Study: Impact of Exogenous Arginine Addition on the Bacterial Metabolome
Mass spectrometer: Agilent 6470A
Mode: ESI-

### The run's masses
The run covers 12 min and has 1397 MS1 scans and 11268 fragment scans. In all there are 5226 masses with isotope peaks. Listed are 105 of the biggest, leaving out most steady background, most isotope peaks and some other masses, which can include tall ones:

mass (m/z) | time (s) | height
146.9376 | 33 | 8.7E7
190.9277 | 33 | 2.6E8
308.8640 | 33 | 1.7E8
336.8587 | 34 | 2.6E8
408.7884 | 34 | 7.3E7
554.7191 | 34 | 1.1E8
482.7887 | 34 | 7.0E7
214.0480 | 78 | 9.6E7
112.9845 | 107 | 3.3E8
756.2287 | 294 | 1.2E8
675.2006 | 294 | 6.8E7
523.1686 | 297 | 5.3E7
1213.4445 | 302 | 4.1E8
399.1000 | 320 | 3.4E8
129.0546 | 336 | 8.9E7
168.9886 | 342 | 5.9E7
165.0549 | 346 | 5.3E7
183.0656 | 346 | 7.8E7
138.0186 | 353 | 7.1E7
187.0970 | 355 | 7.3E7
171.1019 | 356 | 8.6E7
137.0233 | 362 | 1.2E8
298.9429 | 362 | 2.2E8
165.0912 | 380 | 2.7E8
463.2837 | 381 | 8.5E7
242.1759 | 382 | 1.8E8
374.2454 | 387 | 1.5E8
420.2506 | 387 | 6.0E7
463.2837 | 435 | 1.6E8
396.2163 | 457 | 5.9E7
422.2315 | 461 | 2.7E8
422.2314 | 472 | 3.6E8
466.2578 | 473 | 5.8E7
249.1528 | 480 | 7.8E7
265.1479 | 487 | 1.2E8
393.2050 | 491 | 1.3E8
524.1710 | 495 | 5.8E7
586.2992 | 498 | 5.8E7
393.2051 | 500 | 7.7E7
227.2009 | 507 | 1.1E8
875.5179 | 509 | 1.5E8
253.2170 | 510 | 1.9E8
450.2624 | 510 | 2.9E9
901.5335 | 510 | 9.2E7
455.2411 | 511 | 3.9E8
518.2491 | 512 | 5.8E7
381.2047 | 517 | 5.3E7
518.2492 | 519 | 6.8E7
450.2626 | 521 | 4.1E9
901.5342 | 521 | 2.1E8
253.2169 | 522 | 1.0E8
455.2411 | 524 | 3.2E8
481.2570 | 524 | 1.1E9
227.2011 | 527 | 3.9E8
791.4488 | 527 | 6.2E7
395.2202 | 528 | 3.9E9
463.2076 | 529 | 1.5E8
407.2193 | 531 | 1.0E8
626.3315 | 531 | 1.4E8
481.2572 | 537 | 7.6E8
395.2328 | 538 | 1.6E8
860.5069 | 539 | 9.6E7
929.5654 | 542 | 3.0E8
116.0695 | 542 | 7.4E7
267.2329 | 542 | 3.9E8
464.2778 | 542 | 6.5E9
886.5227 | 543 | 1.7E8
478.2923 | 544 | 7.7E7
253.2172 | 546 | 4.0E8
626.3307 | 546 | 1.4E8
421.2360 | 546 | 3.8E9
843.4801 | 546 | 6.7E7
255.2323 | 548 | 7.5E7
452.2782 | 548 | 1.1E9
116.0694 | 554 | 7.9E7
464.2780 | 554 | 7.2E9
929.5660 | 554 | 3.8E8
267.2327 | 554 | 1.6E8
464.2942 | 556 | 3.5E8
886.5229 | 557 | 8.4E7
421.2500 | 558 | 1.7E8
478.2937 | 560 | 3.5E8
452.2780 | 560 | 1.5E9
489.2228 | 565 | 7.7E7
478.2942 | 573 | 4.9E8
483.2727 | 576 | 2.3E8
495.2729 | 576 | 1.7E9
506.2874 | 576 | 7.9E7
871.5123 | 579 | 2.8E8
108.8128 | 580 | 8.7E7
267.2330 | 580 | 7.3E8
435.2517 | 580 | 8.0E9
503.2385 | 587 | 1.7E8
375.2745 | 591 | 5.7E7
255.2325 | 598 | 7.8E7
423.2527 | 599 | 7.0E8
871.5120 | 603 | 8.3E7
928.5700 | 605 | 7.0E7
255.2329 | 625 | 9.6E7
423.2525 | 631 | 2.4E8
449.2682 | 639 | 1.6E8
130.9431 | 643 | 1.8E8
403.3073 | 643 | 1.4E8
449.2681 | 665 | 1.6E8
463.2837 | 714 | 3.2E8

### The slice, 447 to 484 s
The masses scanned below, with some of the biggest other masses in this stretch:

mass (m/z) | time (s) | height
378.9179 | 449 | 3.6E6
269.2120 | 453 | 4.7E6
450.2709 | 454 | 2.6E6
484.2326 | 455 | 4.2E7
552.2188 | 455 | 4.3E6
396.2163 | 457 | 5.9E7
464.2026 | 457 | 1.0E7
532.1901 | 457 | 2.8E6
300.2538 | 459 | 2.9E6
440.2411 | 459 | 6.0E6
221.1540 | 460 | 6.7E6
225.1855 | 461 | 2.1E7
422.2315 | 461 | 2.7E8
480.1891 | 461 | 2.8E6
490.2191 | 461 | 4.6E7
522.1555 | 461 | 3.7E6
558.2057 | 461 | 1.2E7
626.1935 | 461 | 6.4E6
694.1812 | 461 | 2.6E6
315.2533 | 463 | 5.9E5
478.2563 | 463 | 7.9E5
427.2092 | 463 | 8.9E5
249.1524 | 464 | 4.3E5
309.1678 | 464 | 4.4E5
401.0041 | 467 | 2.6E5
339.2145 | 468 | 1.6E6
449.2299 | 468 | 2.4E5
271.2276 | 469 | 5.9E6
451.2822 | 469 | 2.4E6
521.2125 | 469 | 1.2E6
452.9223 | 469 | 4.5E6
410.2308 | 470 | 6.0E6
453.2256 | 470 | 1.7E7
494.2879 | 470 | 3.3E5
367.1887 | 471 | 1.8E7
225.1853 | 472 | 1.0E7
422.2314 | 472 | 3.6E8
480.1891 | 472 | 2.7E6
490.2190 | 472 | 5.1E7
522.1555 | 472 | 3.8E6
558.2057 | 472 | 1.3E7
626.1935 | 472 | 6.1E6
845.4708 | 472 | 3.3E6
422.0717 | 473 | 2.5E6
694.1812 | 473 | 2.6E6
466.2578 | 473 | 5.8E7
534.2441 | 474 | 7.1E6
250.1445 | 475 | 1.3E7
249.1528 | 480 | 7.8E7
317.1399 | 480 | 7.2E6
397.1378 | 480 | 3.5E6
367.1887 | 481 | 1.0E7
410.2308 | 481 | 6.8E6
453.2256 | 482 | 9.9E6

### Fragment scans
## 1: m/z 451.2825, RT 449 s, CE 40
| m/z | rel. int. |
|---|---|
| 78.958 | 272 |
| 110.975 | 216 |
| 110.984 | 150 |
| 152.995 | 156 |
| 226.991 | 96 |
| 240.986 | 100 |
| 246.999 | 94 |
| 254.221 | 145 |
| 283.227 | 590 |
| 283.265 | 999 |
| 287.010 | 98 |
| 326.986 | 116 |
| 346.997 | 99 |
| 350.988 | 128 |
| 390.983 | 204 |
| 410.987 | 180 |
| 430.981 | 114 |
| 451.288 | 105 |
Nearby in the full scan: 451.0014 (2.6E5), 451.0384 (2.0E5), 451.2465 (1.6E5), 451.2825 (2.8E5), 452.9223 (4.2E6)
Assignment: Assigned ions: 283.265 C18H35O2-, 283.227 C17H31O3-. Likely formula C22H45O7P ([M-H]-, ion C22H44O7P-). The spectrum may be mixed.
Chance of each structure for C22H45O7P [M-H]-: 0.34 CCCCCCCCCCCCCCCCCC(=O)OCC(O)COP(=O)(O)OC; 0.06 (2-methoxy-3-phosphonooxypropyl) octadecanoate, CCCCCCCCCCCCCCCCCC(=O)OCC(COP(=O)(O)O)OC; 0.60 not listed

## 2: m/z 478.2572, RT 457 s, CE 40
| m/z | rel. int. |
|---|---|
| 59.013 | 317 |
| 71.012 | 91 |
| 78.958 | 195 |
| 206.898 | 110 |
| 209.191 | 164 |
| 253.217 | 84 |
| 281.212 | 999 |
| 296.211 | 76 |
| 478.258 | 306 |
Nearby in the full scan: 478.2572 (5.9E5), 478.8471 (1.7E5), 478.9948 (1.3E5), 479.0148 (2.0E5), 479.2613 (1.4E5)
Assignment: Assigned ions: 281.212 C17H29O3-, 209.191 C14H25O-, 78.958 O3P-, 59.013 C2H3O2-. Probably PE 17:1, C22H42NO8P, as [M-H]-.

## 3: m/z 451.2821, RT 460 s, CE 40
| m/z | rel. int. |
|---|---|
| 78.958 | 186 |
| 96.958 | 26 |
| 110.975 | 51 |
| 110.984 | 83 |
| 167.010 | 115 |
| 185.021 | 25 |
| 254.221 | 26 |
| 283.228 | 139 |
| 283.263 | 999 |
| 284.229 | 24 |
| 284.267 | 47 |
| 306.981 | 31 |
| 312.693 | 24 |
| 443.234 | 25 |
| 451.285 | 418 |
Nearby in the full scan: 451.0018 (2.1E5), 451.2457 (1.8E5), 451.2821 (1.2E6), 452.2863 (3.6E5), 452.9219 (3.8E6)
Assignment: Assigned ions: 283.263 C18H35O2-, 283.228 C17H31O3-, 78.958 O3P-. Likely CCCCCCCCCCCCCCCCCC(=O)OCC(O)COP(=O)(O)OC or a close isomer (C22H45O7P, [M-H]-).

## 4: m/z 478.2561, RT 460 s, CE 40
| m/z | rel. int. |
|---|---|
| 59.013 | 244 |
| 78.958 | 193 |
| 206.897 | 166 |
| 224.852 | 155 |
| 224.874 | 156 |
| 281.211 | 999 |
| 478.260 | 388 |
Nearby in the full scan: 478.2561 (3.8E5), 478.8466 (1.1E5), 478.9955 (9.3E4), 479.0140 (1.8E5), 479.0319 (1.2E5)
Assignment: Fragments: 281.211 C17H29O3-, 59.013 C2H3O2-. Probably PE 17:1, C22H42NO8P, as [M-H]-.

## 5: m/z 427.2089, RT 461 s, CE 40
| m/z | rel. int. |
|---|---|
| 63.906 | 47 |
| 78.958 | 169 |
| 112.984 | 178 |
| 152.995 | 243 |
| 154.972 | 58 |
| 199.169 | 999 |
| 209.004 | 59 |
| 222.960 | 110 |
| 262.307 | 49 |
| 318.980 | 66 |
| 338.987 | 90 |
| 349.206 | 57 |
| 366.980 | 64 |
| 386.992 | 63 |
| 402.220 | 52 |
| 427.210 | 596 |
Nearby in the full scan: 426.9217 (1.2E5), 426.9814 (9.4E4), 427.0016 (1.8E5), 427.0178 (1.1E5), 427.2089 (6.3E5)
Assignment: Fragments: 209.004 C2H10O9P-, 199.169 C12H23O2-, 152.995 C3H6O5P-, 78.958 O3P-. A weak lead: LPG 12:0, C18H37O9P, [M-H]-.

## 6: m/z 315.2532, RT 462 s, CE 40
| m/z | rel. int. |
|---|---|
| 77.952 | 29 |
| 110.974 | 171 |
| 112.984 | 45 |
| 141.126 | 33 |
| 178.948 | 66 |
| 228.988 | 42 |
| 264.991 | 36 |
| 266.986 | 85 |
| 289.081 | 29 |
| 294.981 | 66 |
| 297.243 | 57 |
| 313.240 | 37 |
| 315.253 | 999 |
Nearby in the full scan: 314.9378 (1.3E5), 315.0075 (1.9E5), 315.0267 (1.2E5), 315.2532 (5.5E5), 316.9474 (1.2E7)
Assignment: Best ion formula, uncertain: C18H35O4-. The spectrum may be mixed.

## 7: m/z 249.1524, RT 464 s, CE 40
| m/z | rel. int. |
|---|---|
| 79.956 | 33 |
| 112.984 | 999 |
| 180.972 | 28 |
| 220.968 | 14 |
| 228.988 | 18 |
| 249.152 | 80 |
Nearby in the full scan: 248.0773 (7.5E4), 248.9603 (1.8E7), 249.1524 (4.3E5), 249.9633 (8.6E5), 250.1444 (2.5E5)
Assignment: Composition C12H25O3S-; not identified further. Some main peaks are unassigned, so the spectrum may be mixed. The spectrum may be mixed.

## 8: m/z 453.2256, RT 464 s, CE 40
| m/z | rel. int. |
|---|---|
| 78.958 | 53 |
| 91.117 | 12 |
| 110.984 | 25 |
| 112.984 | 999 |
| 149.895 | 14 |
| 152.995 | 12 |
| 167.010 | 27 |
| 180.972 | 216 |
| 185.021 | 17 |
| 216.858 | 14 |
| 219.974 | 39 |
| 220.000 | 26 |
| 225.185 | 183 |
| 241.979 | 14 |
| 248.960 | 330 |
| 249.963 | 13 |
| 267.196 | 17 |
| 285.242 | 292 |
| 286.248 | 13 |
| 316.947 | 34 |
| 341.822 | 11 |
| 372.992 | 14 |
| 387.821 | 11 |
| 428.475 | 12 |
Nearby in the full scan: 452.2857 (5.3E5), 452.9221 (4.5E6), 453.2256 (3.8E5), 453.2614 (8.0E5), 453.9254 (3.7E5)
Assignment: Fragments: 285.242 C17H33O3-, 225.185 C14H25O2-, 78.958 O3P-. Composition C20H38O9P-; not identified further. Some main peaks are unassigned, so the spectrum may be mixed. The spectrum may be mixed.

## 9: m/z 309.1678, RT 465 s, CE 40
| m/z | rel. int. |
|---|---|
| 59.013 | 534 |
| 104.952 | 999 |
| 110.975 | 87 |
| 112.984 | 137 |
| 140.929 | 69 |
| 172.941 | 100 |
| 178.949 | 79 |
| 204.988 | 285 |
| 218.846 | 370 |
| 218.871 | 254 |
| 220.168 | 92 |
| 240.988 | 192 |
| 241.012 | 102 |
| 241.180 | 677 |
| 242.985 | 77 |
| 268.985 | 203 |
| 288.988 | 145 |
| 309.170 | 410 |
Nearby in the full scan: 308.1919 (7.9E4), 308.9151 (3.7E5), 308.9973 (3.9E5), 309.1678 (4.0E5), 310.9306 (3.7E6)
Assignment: Best ion formula, uncertain: C17H25O5-. Another ion of the same compound would help confirm this. Some main peaks are unassigned, so the spectrum may be mixed. The spectrum may be mixed.

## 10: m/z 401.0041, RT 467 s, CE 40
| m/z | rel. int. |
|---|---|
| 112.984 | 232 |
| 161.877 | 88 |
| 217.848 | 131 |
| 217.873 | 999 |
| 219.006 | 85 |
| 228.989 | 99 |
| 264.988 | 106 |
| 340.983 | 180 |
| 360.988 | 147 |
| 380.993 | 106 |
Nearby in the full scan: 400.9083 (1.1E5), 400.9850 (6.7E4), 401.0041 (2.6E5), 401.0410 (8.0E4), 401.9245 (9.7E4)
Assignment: Reads as inorganic or metal-containing ion. The spectrum may be mixed.

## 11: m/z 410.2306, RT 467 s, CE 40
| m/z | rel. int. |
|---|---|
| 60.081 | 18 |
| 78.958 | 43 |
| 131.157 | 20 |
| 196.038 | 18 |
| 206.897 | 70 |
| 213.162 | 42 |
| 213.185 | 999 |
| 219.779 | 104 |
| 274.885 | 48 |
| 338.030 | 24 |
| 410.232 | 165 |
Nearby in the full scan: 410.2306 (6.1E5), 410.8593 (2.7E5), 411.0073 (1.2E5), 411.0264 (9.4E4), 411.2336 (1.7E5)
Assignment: Assigned product ions: 213.185 C13H25O2-, 78.958 O3P-. Lipid: LPE 13:0 (C18H38NO7P, [M-H]-).

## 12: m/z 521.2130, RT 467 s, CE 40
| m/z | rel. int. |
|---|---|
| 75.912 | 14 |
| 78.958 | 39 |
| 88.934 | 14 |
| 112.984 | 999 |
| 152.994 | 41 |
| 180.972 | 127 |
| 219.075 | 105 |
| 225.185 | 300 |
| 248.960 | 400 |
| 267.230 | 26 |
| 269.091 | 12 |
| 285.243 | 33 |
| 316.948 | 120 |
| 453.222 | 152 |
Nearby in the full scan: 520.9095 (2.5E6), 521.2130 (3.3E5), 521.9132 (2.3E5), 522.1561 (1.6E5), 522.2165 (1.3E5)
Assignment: Probably LPG 14:1, C20H39O9P, as [M-H+HCOONa]-. Another ion of the same compound would help confirm this. The spectrum may be mixed.

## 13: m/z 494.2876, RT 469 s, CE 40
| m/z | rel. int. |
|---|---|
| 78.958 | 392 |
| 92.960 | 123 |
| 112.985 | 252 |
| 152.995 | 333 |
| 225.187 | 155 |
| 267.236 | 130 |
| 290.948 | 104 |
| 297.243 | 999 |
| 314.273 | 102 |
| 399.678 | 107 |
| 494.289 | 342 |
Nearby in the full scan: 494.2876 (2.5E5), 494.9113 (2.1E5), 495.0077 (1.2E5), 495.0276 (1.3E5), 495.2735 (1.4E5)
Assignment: Assigned ions: 297.243 C18H33O3-, 225.187 C14H25O2-, 152.995 C3H6O5P-, 78.958 O3P-. Likely formula C23H46NO8P ([M-H]-, ion C23H45NO8P-). The spectrum may be mixed.

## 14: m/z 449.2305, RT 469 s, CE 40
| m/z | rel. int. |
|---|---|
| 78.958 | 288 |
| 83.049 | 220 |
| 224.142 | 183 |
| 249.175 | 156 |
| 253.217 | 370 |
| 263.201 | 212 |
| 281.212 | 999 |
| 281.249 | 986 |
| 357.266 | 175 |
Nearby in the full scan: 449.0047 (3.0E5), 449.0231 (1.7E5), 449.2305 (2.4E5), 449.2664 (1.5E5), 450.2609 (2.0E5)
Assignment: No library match. Tentative formulas, best first: C21H38O8P- 0.87. Assuming C21H38O8P-: fragments: 281.249 C18H33O2-, 281.212 C17H29O3-, 253.217 C16H29O2-. The spectrum may be mixed.

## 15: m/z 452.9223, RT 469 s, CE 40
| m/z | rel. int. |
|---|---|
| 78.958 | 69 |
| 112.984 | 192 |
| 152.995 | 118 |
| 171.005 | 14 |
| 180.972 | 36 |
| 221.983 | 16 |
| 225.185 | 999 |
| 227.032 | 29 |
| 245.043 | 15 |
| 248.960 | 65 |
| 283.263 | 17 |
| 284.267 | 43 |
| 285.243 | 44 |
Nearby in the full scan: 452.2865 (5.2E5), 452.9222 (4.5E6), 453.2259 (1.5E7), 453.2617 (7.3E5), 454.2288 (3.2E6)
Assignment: Probably not a sample metabolite as such: salt cluster ion, C7H7O14Na6-. The spectrum may be mixed.

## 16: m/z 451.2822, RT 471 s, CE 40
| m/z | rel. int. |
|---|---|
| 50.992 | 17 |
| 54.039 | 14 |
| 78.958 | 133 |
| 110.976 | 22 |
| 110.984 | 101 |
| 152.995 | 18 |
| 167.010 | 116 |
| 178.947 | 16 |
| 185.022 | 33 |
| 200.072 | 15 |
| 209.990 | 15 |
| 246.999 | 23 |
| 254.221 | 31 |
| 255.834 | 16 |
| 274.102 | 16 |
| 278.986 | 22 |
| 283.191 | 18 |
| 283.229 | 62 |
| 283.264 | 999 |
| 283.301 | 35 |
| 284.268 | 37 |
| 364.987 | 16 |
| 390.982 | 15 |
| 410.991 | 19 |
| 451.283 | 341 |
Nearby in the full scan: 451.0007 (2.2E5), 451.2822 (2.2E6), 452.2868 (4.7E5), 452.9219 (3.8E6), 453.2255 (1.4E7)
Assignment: Fragment formulas: 283.264 C18H35O2-, 167.010 C4H8O5P-, 110.984 CH4O4P-, 78.958 O3P-. Likely CCCCCCCCCCCCCCCCCC(=O)OCC(O)COP(=O)(O)OC or a close isomer (C22H45O7P, [M-H]-). Likely class: Glycerophospholipids.

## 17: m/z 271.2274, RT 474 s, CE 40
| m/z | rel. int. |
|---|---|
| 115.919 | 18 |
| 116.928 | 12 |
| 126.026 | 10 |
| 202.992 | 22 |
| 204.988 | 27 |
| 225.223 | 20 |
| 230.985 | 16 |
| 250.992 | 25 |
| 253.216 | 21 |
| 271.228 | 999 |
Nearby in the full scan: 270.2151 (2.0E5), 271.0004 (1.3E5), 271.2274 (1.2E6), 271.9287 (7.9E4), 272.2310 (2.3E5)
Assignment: Fragments: 253.216 C16H29O2-, 225.223 C15H29O-. Composition C16H31O3-; not identified further.

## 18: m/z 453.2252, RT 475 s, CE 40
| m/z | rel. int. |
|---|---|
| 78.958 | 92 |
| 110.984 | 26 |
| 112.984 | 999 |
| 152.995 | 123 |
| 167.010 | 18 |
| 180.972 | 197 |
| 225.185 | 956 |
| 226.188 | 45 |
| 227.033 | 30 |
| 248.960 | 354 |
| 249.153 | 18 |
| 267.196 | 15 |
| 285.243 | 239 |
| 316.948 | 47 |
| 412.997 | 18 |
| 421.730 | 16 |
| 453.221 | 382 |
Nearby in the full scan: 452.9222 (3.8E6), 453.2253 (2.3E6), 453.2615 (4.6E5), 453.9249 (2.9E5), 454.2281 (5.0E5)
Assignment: Elutes with scan 12, and the two masses fit one molecule, C20H39O9P, as [M-H+HCOONa]- there and [M-H]- here. So this ion is probably C20H38O9P-.

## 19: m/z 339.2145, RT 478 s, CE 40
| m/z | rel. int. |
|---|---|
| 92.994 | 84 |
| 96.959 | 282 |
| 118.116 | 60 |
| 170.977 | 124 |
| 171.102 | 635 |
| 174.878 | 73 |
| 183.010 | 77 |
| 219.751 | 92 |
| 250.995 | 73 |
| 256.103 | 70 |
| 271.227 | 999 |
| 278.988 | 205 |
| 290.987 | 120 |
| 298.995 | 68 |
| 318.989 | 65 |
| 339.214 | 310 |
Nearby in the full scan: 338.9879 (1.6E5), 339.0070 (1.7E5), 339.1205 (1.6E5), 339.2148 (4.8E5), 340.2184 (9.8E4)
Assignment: Best ion formula, uncertain: C17H32NaO5-. Another ion of the same compound would help confirm this. The spectrum may be mixed.

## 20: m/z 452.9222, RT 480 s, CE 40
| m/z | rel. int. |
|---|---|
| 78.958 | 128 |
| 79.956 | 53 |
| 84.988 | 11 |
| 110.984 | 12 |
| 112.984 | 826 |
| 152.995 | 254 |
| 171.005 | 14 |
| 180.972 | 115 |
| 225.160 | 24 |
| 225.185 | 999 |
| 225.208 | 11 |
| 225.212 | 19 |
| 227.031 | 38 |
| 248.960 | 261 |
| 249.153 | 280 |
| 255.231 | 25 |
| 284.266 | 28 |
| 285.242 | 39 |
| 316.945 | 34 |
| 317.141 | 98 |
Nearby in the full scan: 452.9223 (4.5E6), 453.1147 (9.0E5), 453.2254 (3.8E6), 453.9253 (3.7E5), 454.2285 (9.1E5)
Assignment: Probably not a sample metabolite as such: salt cluster ion, C7H7O14Na6-. The spectrum may be mixed.

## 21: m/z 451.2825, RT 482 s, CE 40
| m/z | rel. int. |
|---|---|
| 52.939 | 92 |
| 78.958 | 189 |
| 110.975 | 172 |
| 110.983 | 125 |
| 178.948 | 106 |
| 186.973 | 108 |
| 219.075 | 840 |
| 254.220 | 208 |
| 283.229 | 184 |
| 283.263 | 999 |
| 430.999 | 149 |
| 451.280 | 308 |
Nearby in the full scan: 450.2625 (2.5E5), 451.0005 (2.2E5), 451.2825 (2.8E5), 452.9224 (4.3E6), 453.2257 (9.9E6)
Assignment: Tentatively CCCCCCCCCCCCCCCCCC(=O)OCC(O)COP(=O)(O)OC or a related isomer (C22H45O7P, [M-H]-). The spectrum may be mixed.

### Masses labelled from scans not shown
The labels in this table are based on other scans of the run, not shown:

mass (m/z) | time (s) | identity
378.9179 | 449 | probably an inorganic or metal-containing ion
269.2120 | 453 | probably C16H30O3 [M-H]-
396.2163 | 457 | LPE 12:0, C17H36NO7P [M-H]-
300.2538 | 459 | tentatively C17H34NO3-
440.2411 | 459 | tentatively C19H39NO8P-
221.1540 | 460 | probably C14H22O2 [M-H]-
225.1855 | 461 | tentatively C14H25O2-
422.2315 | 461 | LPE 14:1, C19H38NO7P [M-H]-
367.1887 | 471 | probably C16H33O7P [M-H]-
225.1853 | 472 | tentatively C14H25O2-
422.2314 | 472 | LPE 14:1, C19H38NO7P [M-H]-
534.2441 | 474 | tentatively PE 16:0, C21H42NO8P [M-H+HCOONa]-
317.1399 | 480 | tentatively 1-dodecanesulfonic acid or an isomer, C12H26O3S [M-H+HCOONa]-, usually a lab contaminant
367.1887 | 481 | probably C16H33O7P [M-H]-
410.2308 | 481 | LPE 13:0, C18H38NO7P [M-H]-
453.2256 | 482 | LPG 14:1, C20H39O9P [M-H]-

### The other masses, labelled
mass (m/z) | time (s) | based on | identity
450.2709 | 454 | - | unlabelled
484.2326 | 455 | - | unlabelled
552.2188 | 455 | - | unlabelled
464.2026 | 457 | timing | probably [M-H+HCOONa]- of the molecule that gives 396.2163 (LPE 12:0)
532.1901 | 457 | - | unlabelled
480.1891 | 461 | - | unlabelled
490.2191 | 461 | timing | probably [M-H+HCOONa]- of the molecule that gives 422.2315 (LPE 14:1)
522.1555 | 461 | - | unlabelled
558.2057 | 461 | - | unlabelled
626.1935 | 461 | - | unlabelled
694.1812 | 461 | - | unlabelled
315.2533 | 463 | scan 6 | tentatively C18H35O4- (the spectrum may be mixed)
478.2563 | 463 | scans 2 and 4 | likely PE 17:1, C22H42NO8P [M-H]-
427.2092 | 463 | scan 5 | tentatively LPG 12:0, C18H37O9P [M-H]-
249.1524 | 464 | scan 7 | probably C12H25O3S- (the spectrum may be mixed)
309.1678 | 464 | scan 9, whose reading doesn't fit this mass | unlabelled
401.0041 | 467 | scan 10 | probably an inorganic or metal-containing ion
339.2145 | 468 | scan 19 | tentatively C17H32NaO5- (the spectrum may be mixed)
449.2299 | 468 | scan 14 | unlabelled
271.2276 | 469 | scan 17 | probably C16H31O3-
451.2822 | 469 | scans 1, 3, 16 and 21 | likely CCCCCCCCCCCCCCCCCC(=O)OCC(O)COP(=O)(O)OC or an isomer, C22H45O7P [M-H]-
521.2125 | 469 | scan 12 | likely LPG 14:1, C20H39O9P [M-H+HCOONa]- (the spectrum may be mixed)
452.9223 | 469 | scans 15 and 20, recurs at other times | probably a salt cluster ion (perhaps background, or a peak's tail)
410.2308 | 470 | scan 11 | LPE 13:0, C18H38NO7P [M-H]-
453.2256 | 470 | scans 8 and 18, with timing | probably [M-H]- of the molecule that gives 521.2125 (likely LPG 14:1)
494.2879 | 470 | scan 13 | probably C23H46NO8P [M-H]- (the spectrum may be mixed)
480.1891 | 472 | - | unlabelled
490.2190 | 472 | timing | probably [M-H+HCOONa]- of the molecule that gives 422.2314 (LPE 14:1)
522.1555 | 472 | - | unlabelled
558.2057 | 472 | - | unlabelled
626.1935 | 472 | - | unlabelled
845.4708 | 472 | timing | probably [2M-H]- of the molecule that gives 422.2314 (LPE 14:1)
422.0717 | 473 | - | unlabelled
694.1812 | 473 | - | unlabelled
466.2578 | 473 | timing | probably [M-H]- of the molecule that gives 534.2441 (tentatively PE 16:0)
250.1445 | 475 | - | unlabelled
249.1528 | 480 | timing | probably [M-H]- of the molecule that gives 317.1399 (tentatively 1-dodecanesulfonic acid or an isomer), usually a lab contaminant
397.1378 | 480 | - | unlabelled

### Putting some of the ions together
- At 457 s, 2 masses probably come from one molecule, LPE 12:0 (C17H36NO7P): 396.2163 [M-H]- and 464.2026 [M-H+HCOONa]-.
- At 461 s, 2 masses probably come from one molecule, LPE 14:1 (C19H38NO7P): 422.2315 [M-H]- and 490.2191 [M-H+HCOONa]-.
- At 469 s, 2 masses probably come from one molecule, likely LPG 14:1 (C20H39O9P): 521.2125 [M-H+HCOONa]- and 453.2256 [M-H]-.
- At 472 s, 3 masses probably come from one molecule, LPE 14:1 (C19H38NO7P): 422.2314 [M-H]-, 490.2190 [M-H+HCOONa]- and 845.4708 [2M-H]-.
- At 474 s, 2 masses probably come from one molecule, tentatively PE 16:0 (C21H42NO8P): 534.2441 [M-H+HCOONa]- and 466.2578 [M-H]-.
- At 480 s, 2 masses probably come from one molecule, tentatively 1-dodecanesulfonic acid or an isomer (C12H26O3S), usually a lab contaminant: 317.1399 [M-H+HCOONa]- and 249.1528 [M-H]-.